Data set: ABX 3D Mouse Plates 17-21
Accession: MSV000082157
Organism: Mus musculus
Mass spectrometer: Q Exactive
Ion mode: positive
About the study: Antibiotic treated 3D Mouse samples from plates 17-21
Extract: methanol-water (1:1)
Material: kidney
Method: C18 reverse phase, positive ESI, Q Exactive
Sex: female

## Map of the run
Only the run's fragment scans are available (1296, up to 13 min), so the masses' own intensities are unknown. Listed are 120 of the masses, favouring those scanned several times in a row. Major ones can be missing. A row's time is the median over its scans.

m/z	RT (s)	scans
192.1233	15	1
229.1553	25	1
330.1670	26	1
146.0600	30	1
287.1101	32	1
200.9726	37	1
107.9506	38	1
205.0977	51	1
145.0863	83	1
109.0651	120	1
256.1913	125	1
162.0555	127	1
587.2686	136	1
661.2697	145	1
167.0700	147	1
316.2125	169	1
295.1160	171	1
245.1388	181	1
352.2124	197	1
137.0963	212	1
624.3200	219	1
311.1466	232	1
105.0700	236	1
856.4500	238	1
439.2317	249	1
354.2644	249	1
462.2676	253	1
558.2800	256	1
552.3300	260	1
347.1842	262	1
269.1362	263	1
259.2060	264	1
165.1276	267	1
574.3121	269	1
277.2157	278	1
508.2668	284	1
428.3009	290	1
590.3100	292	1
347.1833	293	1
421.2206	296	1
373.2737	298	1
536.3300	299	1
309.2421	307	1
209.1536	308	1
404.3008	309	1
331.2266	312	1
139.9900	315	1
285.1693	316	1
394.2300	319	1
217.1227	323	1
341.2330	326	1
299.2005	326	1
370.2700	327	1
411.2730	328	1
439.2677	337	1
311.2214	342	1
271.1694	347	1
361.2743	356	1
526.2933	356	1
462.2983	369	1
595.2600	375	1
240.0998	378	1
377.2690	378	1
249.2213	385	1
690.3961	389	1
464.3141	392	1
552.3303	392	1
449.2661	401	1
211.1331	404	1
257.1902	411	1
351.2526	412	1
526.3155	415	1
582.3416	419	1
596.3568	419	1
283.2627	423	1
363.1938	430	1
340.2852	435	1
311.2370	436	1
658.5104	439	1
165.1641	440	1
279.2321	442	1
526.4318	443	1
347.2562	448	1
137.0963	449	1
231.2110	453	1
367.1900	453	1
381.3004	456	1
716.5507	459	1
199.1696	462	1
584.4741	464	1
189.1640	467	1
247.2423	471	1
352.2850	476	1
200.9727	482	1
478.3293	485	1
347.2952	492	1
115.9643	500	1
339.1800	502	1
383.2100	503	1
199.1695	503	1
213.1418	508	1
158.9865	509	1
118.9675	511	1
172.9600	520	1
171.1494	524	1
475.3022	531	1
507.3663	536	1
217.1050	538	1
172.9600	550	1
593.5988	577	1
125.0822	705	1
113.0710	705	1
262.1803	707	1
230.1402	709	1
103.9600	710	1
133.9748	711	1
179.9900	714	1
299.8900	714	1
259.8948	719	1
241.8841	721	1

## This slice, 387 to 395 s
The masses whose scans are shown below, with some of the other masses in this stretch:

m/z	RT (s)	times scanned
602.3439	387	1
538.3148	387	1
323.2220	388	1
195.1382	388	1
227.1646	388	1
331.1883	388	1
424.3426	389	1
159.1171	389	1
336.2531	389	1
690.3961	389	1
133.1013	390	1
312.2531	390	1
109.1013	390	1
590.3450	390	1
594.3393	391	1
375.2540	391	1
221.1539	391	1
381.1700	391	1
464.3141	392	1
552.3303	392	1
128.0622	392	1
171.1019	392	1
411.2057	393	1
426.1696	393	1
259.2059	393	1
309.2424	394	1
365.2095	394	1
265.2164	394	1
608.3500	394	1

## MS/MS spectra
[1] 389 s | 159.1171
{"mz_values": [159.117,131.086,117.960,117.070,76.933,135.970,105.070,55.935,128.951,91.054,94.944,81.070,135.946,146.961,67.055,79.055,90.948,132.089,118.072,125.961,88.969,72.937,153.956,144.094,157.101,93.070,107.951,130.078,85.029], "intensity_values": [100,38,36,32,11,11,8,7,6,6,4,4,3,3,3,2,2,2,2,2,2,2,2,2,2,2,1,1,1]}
Composition C12H15+; not identified further. Estimated probability 0.96.
Peak formulas, by exact mass:
  m/z 67.055 C5H7+
  m/z 79.055 C6H7+
  m/z 81.070 C6H9+
  m/z 91.054 C7H7+
  m/z 93.070 C7H9+
  m/z 105.070 C8H9+
  m/z 117.070 C9H9+
  m/z 131.086 C10H11+
  m/z 159.117 C12H15+ (precursor)

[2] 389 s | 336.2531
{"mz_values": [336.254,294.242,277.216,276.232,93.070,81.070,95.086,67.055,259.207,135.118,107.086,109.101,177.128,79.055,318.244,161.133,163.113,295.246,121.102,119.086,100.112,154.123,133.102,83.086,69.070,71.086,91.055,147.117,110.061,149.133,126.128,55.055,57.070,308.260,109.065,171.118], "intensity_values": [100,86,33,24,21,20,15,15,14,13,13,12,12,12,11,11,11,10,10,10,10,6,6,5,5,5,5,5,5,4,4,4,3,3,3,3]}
Composition C20H34NO3+; not identified further. Estimated probability 0.99.
Peak formulas, by exact mass:
  m/z 55.055 C4H7+
  m/z 57.070 C4H9+
  m/z 67.055 C5H7+
  m/z 69.070 C5H9+
  m/z 71.086 C5H11+
  m/z 79.055 C6H7+
  m/z 81.070 C6H9+
  m/z 83.086 C6H11+
  m/z 91.055 C7H7+
  m/z 93.070 C7H9+
  m/z 95.086 C7H11+
  m/z 100.112 C6H14N+
  m/z 107.086 C8H11+
  m/z 109.101 C8H13+
  m/z 110.061 C6H8NO+
  m/z 119.086 C9H11+
  m/z 121.102 C9H13+
  m/z 126.128 C8H16N+
  m/z 133.102 C10H13+
  m/z 135.118 C10H15+
  m/z 147.117 C11H15+
  m/z 149.133 C11H17+
  m/z 154.123 C9H16NO+
  m/z 161.133 C12H17+
  m/z 163.113 C11H15O+
  m/z 177.128 C12H17O+
  m/z 259.207 C18H27O+
  m/z 276.232 C18H30NO+
  m/z 277.216 C18H29O2+
  m/z 294.242 C18H32NO2+
  m/z 318.244 C20H32NO2+
  m/z 336.254 C20H34NO3+ (precursor)

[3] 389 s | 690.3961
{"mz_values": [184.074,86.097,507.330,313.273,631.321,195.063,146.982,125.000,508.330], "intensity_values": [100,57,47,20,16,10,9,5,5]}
Composition C32H62NNaO11P+; not identified further. Estimated probability 0.97. Likely class: Glycerophospholipids.
Peak formulas, by exact mass:
  m/z 86.097 C5H12N+
  m/z 146.982 C2H5NaO4P+
  m/z 195.063 C8H12NaO4+
  m/z 313.273 C19H37O3+
  m/z 507.330 C27H48NaO7+
  m/z 631.321 C29H53NaO11P+

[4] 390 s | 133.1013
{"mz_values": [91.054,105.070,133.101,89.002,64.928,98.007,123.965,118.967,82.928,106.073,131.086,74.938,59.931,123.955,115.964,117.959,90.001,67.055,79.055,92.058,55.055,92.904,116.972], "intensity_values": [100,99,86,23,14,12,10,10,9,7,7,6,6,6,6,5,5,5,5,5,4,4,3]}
Likely formula C10H14O ([M+H-H2O]+, ion C10H13+). A better scan would help confirm this. Estimated probability 0.89.
Ranked candidates for C10H14O [M+H-H2O]+:
  4-tert-Butylphenol, CC(C)(C)c1ccc(O)cc1 12%
  p-Cymen-8-ol, Cc1ccc(C(C)(C)O)cc1 4%
  Cuminyl alcohol, CC(C)c1ccc(CO)cc1 3%
  other 81%
Peak formulas, by exact mass:
  m/z 67.055 C5H7+
  m/z 79.055 C6H7+
  m/z 91.054 C7H7+
  m/z 105.070 C8H9+
  m/z 133.101 C10H13+ (precursor)

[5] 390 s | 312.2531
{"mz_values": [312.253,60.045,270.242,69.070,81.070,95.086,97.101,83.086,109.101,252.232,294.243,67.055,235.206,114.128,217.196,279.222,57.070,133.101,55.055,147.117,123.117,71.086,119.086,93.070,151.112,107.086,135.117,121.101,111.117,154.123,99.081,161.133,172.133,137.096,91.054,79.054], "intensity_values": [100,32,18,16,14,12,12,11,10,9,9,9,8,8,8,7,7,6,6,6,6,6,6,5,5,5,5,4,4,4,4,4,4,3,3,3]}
Composition C18H34NO3+; not identified further. Estimated probability 0.99.
Peak formulas, by exact mass:
  m/z 55.055 C4H7+
  m/z 57.070 C4H9+
  m/z 60.045 C2H6NO+
  m/z 67.055 C5H7+
  m/z 69.070 C5H9+
  m/z 71.086 C5H11+
  m/z 79.054 C6H7+
  m/z 81.070 C6H9+
  m/z 83.086 C6H11+
  m/z 91.054 C7H7+
  m/z 93.070 C7H9+
  m/z 95.086 C7H11+
  m/z 97.101 C7H13+
  m/z 99.081 C6H11O+
  m/z 107.086 C8H11+
  m/z 109.101 C8H13+
  m/z 111.117 C8H15+
  m/z 114.128 C7H16N+
  m/z 119.086 C9H11+
  m/z 121.101 C9H13+
  m/z 123.117 C9H15+
  m/z 133.101 C10H13+
  m/z 135.117 C10H15+
  m/z 137.096 C9H13O+
  m/z 147.117 C11H15+
  m/z 151.112 C10H15O+
  m/z 154.123 C9H16NO+
  m/z 161.133 C12H17+
  m/z 172.133 C9H18NO2+
  m/z 217.196 C16H25+
  m/z 235.206 C16H27O+
  m/z 252.232 C16H30NO+
  m/z 270.242 C16H32NO2+
  m/z 294.243 C18H32NO2+
  m/z 312.253 C18H34NO3+ (precursor)

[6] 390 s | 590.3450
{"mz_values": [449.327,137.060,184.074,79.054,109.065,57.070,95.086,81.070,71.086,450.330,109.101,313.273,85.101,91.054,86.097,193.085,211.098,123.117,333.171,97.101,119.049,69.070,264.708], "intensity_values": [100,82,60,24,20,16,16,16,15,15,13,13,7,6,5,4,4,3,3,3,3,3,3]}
Composition C29H53NO9P+; not identified further. Estimated probability 0.98. Likely class: Glycerophospholipids.
Peak formulas, by exact mass:
  m/z 57.070 C4H9+
  m/z 71.086 C5H11+
  m/z 79.054 C6H7+
  m/z 81.070 C6H9+
  m/z 85.101 C6H13+
  m/z 86.097 C5H12N+
  m/z 91.054 C7H7+
  m/z 95.086 C7H11+
  m/z 109.065 C7H9O+
  m/z 109.101 C8H13+
  m/z 137.060 C8H9O2+
  m/z 184.074 C5H15NO4P+
  m/z 449.327 C27H45O5+

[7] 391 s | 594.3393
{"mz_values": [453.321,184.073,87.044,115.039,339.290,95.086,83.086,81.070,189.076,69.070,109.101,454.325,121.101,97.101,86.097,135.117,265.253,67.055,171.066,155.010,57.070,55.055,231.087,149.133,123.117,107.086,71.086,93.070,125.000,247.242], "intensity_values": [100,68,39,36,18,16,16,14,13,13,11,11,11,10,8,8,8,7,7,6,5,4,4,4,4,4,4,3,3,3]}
Composition C28H53NO10P+; not identified further. Estimated probability 0.96. Likely class: Glycerophospholipids.
Peak formulas, by exact mass:
  m/z 55.055 C4H7+
  m/z 57.070 C4H9+
  m/z 67.055 C5H7+
  m/z 69.070 C5H9+
  m/z 81.070 C6H9+
  m/z 83.086 C6H11+
  m/z 86.097 C5H12N+
  m/z 87.044 C4H7O2+
  m/z 95.086 C7H11+
  m/z 97.101 C7H13+
  m/z 109.101 C8H13+
  m/z 115.039 C5H7O3+
  m/z 121.101 C9H13+
  m/z 135.117 C10H15+
  m/z 155.010 C3H8O5P+
  m/z 171.066 C8H11O4+
  m/z 184.073 C5H15NO4P+
  m/z 189.076 C8H13O5+
  m/z 231.087 C10H15O6+
  m/z 265.253 C18H33O+
  m/z 339.290 C21H39O3+
  m/z 453.321 C26H45O6+

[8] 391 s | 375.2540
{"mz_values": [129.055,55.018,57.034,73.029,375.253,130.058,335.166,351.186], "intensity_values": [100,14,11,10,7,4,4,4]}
Ion formula probably C23H35O4+. A better scan would help confirm this. Estimated probability 0.87.
Peak formulas, by exact mass:
  m/z 55.018 C3H3O+
  m/z 57.034 C3H5O+
  m/z 73.029 C3H5O2+
  m/z 129.055 C6H9O3+
  m/z 375.253 C23H35O4+ (precursor)

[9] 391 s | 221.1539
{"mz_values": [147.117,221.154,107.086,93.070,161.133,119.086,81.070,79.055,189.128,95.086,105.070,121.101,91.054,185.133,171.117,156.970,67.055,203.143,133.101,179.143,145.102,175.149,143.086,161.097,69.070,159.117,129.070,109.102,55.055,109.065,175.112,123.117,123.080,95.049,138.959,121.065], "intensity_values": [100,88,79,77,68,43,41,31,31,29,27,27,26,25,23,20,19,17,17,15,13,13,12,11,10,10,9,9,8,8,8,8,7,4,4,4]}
Composition C14H21O2+; not identified further. Estimated probability 1.00.
Peak formulas, by exact mass:
  m/z 55.055 C4H7+
  m/z 67.055 C5H7+
  m/z 69.070 C5H9+
  m/z 79.055 C6H7+
  m/z 81.070 C6H9+
  m/z 91.054 C7H7+
  m/z 93.070 C7H9+
  m/z 95.049 C6H7O+
  m/z 95.086 C7H11+
  m/z 105.070 C8H9+
  m/z 107.086 C8H11+
  m/z 109.065 C7H9O+
  m/z 109.102 C8H13+
  m/z 119.086 C9H11+
  m/z 121.065 C8H9O+
  m/z 121.101 C9H13+
  m/z 123.080 C8H11O+
  m/z 123.117 C9H15+
  m/z 133.101 C10H13+
  m/z 143.086 C11H11+
  m/z 145.102 C11H13+
  m/z 147.117 C11H15+
  m/z 159.117 C12H15+
  m/z 161.097 C11H13O+
  m/z 161.133 C12H17+
  m/z 171.117 C13H15+
  m/z 175.112 C12H15O+
  m/z 175.149 C13H19+
  m/z 179.143 C12H19O+
  m/z 185.133 C14H17+
  m/z 189.128 C13H17O+
  m/z 203.143 C14H19O+
  m/z 221.154 C14H21O2+ (precursor)

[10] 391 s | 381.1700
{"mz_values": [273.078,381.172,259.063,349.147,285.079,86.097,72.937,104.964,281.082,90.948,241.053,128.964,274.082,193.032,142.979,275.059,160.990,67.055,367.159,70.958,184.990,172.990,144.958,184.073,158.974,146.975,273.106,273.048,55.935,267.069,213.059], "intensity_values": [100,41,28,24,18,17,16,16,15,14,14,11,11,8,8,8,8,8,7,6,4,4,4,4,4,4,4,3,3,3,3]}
Reads as iron adduct ion (FeC17H31N3O3+). Estimated probability 0.69.

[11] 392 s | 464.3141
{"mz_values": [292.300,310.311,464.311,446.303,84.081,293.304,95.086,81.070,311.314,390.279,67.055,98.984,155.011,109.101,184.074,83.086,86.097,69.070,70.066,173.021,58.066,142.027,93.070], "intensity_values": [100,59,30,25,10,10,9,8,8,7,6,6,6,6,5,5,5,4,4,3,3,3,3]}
Likely formula C23H46NO6P ([M+H]+, ion C23H47NO6P+). Estimated probability 0.98. Likely class: Glycerophospholipids.
Ranked candidates for C23H46NO6P [M+H]+:
  CCCCCC=CCC=CCCCCCCCCNCCOP(=O)(O)OCC(O)CO (in silico) 13%
  other 87%
Peak formulas, by exact mass:
  m/z 67.055 C5H7+
  m/z 69.070 C5H9+
  m/z 81.070 C6H9+
  m/z 83.086 C6H11+
  m/z 84.081 C5H10N+
  m/z 86.097 C5H12N+
  m/z 95.086 C7H11+
  m/z 98.984 H4O4P+
  m/z 109.101 C8H13+
  m/z 155.011 C3H8O5P+
  m/z 184.074 C5H15NO4P+
  m/z 292.300 C20H38N+
  m/z 310.311 C20H40NO+
  m/z 390.279 C20H41NO4P+
  m/z 446.303 C23H45NO5P+
  m/z 464.311 C23H47NO6P+ (precursor)

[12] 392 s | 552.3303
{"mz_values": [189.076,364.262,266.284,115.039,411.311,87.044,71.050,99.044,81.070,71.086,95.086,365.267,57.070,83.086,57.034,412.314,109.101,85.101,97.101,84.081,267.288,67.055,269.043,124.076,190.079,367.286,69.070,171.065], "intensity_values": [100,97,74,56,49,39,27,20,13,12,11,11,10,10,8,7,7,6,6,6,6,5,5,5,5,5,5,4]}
Ion formula probably C26H51NO9P+. Estimated probability 0.58.
Peak formulas, by exact mass:
  m/z 57.034 C3H5O+
  m/z 57.070 C4H9+
  m/z 67.055 C5H7+
  m/z 69.070 C5H9+
  m/z 71.050 C4H7O+
  m/z 71.086 C5H11+
  m/z 81.070 C6H9+
  m/z 83.086 C6H11+
  m/z 84.081 C5H10N+
  m/z 85.101 C6H13+
  m/z 87.044 C4H7O2+
  m/z 95.086 C7H11+
  m/z 97.101 C7H13+
  m/z 99.044 C5H7O2+
  m/z 109.101 C8H13+
  m/z 115.039 C5H7O3+
  m/z 124.076 C7H10NO+
  m/z 171.065 C8H11O4+
  m/z 189.076 C8H13O5+
  m/z 266.284 C18H36N+
  m/z 269.043 C8H14O8P+
  m/z 364.262 C18H39NO4P+
  m/z 367.286 C22H39O4+
  m/z 411.311 C24H43O5+

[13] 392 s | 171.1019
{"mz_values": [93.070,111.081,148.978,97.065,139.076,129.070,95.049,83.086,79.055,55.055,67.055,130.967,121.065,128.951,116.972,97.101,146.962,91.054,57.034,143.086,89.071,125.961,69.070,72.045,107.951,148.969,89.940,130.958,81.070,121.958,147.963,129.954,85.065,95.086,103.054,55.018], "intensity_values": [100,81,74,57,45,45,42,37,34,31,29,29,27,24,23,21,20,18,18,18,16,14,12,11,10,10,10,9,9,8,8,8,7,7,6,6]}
Composition C9H15O3+; not identified further. Estimated probability 0.99.
Peak formulas, by exact mass:
  m/z 55.018 C3H3O+
  m/z 55.055 C4H7+
  m/z 57.034 C3H5O+
  m/z 67.055 C5H7+
  m/z 69.070 C5H9+
  m/z 79.055 C6H7+
  m/z 81.070 C6H9+
  m/z 83.086 C6H11+
  m/z 85.065 C5H9O+
  m/z 91.054 C7H7+
  m/z 93.070 C7H9+
  m/z 95.049 C6H7O+
  m/z 95.086 C7H11+
  m/z 97.065 C6H9O+
  m/z 97.101 C7H13+
  m/z 103.054 C8H7+
  m/z 111.081 C7H11O+
  m/z 121.065 C8H9O+
  m/z 139.076 C8H11O2+

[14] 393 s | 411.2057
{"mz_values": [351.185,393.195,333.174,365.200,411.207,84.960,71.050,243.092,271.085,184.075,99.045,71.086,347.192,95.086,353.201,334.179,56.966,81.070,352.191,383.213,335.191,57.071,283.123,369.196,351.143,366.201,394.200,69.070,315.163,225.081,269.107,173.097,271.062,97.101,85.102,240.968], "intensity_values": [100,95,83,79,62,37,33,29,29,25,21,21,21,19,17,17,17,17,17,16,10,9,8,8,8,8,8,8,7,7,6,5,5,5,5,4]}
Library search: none. No confident formula. Neutral losses: H2O to 393.195, CH2O2 to 365.200, C2H4O2 to 351.185. Low-mass fragments fit 99.045 C5H7O2+, 97.101 C7H13+, 95.086 C7H11+, 81.070 C6H9+, 71.086 C5H11+, 71.050 C4H7O+, 69.070 C5H9+, 57.071 C4H9+.

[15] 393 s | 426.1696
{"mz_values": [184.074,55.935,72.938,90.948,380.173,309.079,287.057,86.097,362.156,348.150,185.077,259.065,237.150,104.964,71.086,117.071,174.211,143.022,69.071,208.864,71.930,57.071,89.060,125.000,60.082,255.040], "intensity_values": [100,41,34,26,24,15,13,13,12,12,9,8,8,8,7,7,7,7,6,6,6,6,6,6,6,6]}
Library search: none. No confident formula. Low-mass fragments fit 117.071 C9H9+, 89.060 C4H9O2+, 86.097 C5H12N+, 71.086 C5H11+, 69.071 C5H9+, 57.071 C4H9+.

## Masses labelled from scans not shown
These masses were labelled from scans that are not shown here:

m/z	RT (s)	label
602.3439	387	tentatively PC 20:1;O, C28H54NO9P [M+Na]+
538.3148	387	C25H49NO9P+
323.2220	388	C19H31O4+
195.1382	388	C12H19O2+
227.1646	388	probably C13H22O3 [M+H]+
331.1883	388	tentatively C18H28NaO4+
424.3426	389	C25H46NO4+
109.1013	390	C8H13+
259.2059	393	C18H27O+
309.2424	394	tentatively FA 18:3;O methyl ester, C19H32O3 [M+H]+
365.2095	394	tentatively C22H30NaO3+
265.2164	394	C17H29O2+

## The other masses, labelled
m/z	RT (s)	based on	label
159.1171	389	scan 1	C12H15+
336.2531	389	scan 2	C20H34NO3+
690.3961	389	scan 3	C32H62NNaO11P+
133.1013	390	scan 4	probably C10H14O [M+H-H2O]+
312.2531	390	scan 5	C18H34NO3+
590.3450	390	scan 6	C29H53NO9P+
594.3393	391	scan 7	C28H53NO10P+
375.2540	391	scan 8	tentatively C23H35O4+
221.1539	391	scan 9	C14H21O2+
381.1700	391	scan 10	probably an iron adduct ion
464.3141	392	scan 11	probably C23H46NO6P [M+H]+
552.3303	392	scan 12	tentatively C26H51NO9P+
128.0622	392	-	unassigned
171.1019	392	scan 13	C9H15O3+
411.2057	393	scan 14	unassigned
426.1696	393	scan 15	unassigned
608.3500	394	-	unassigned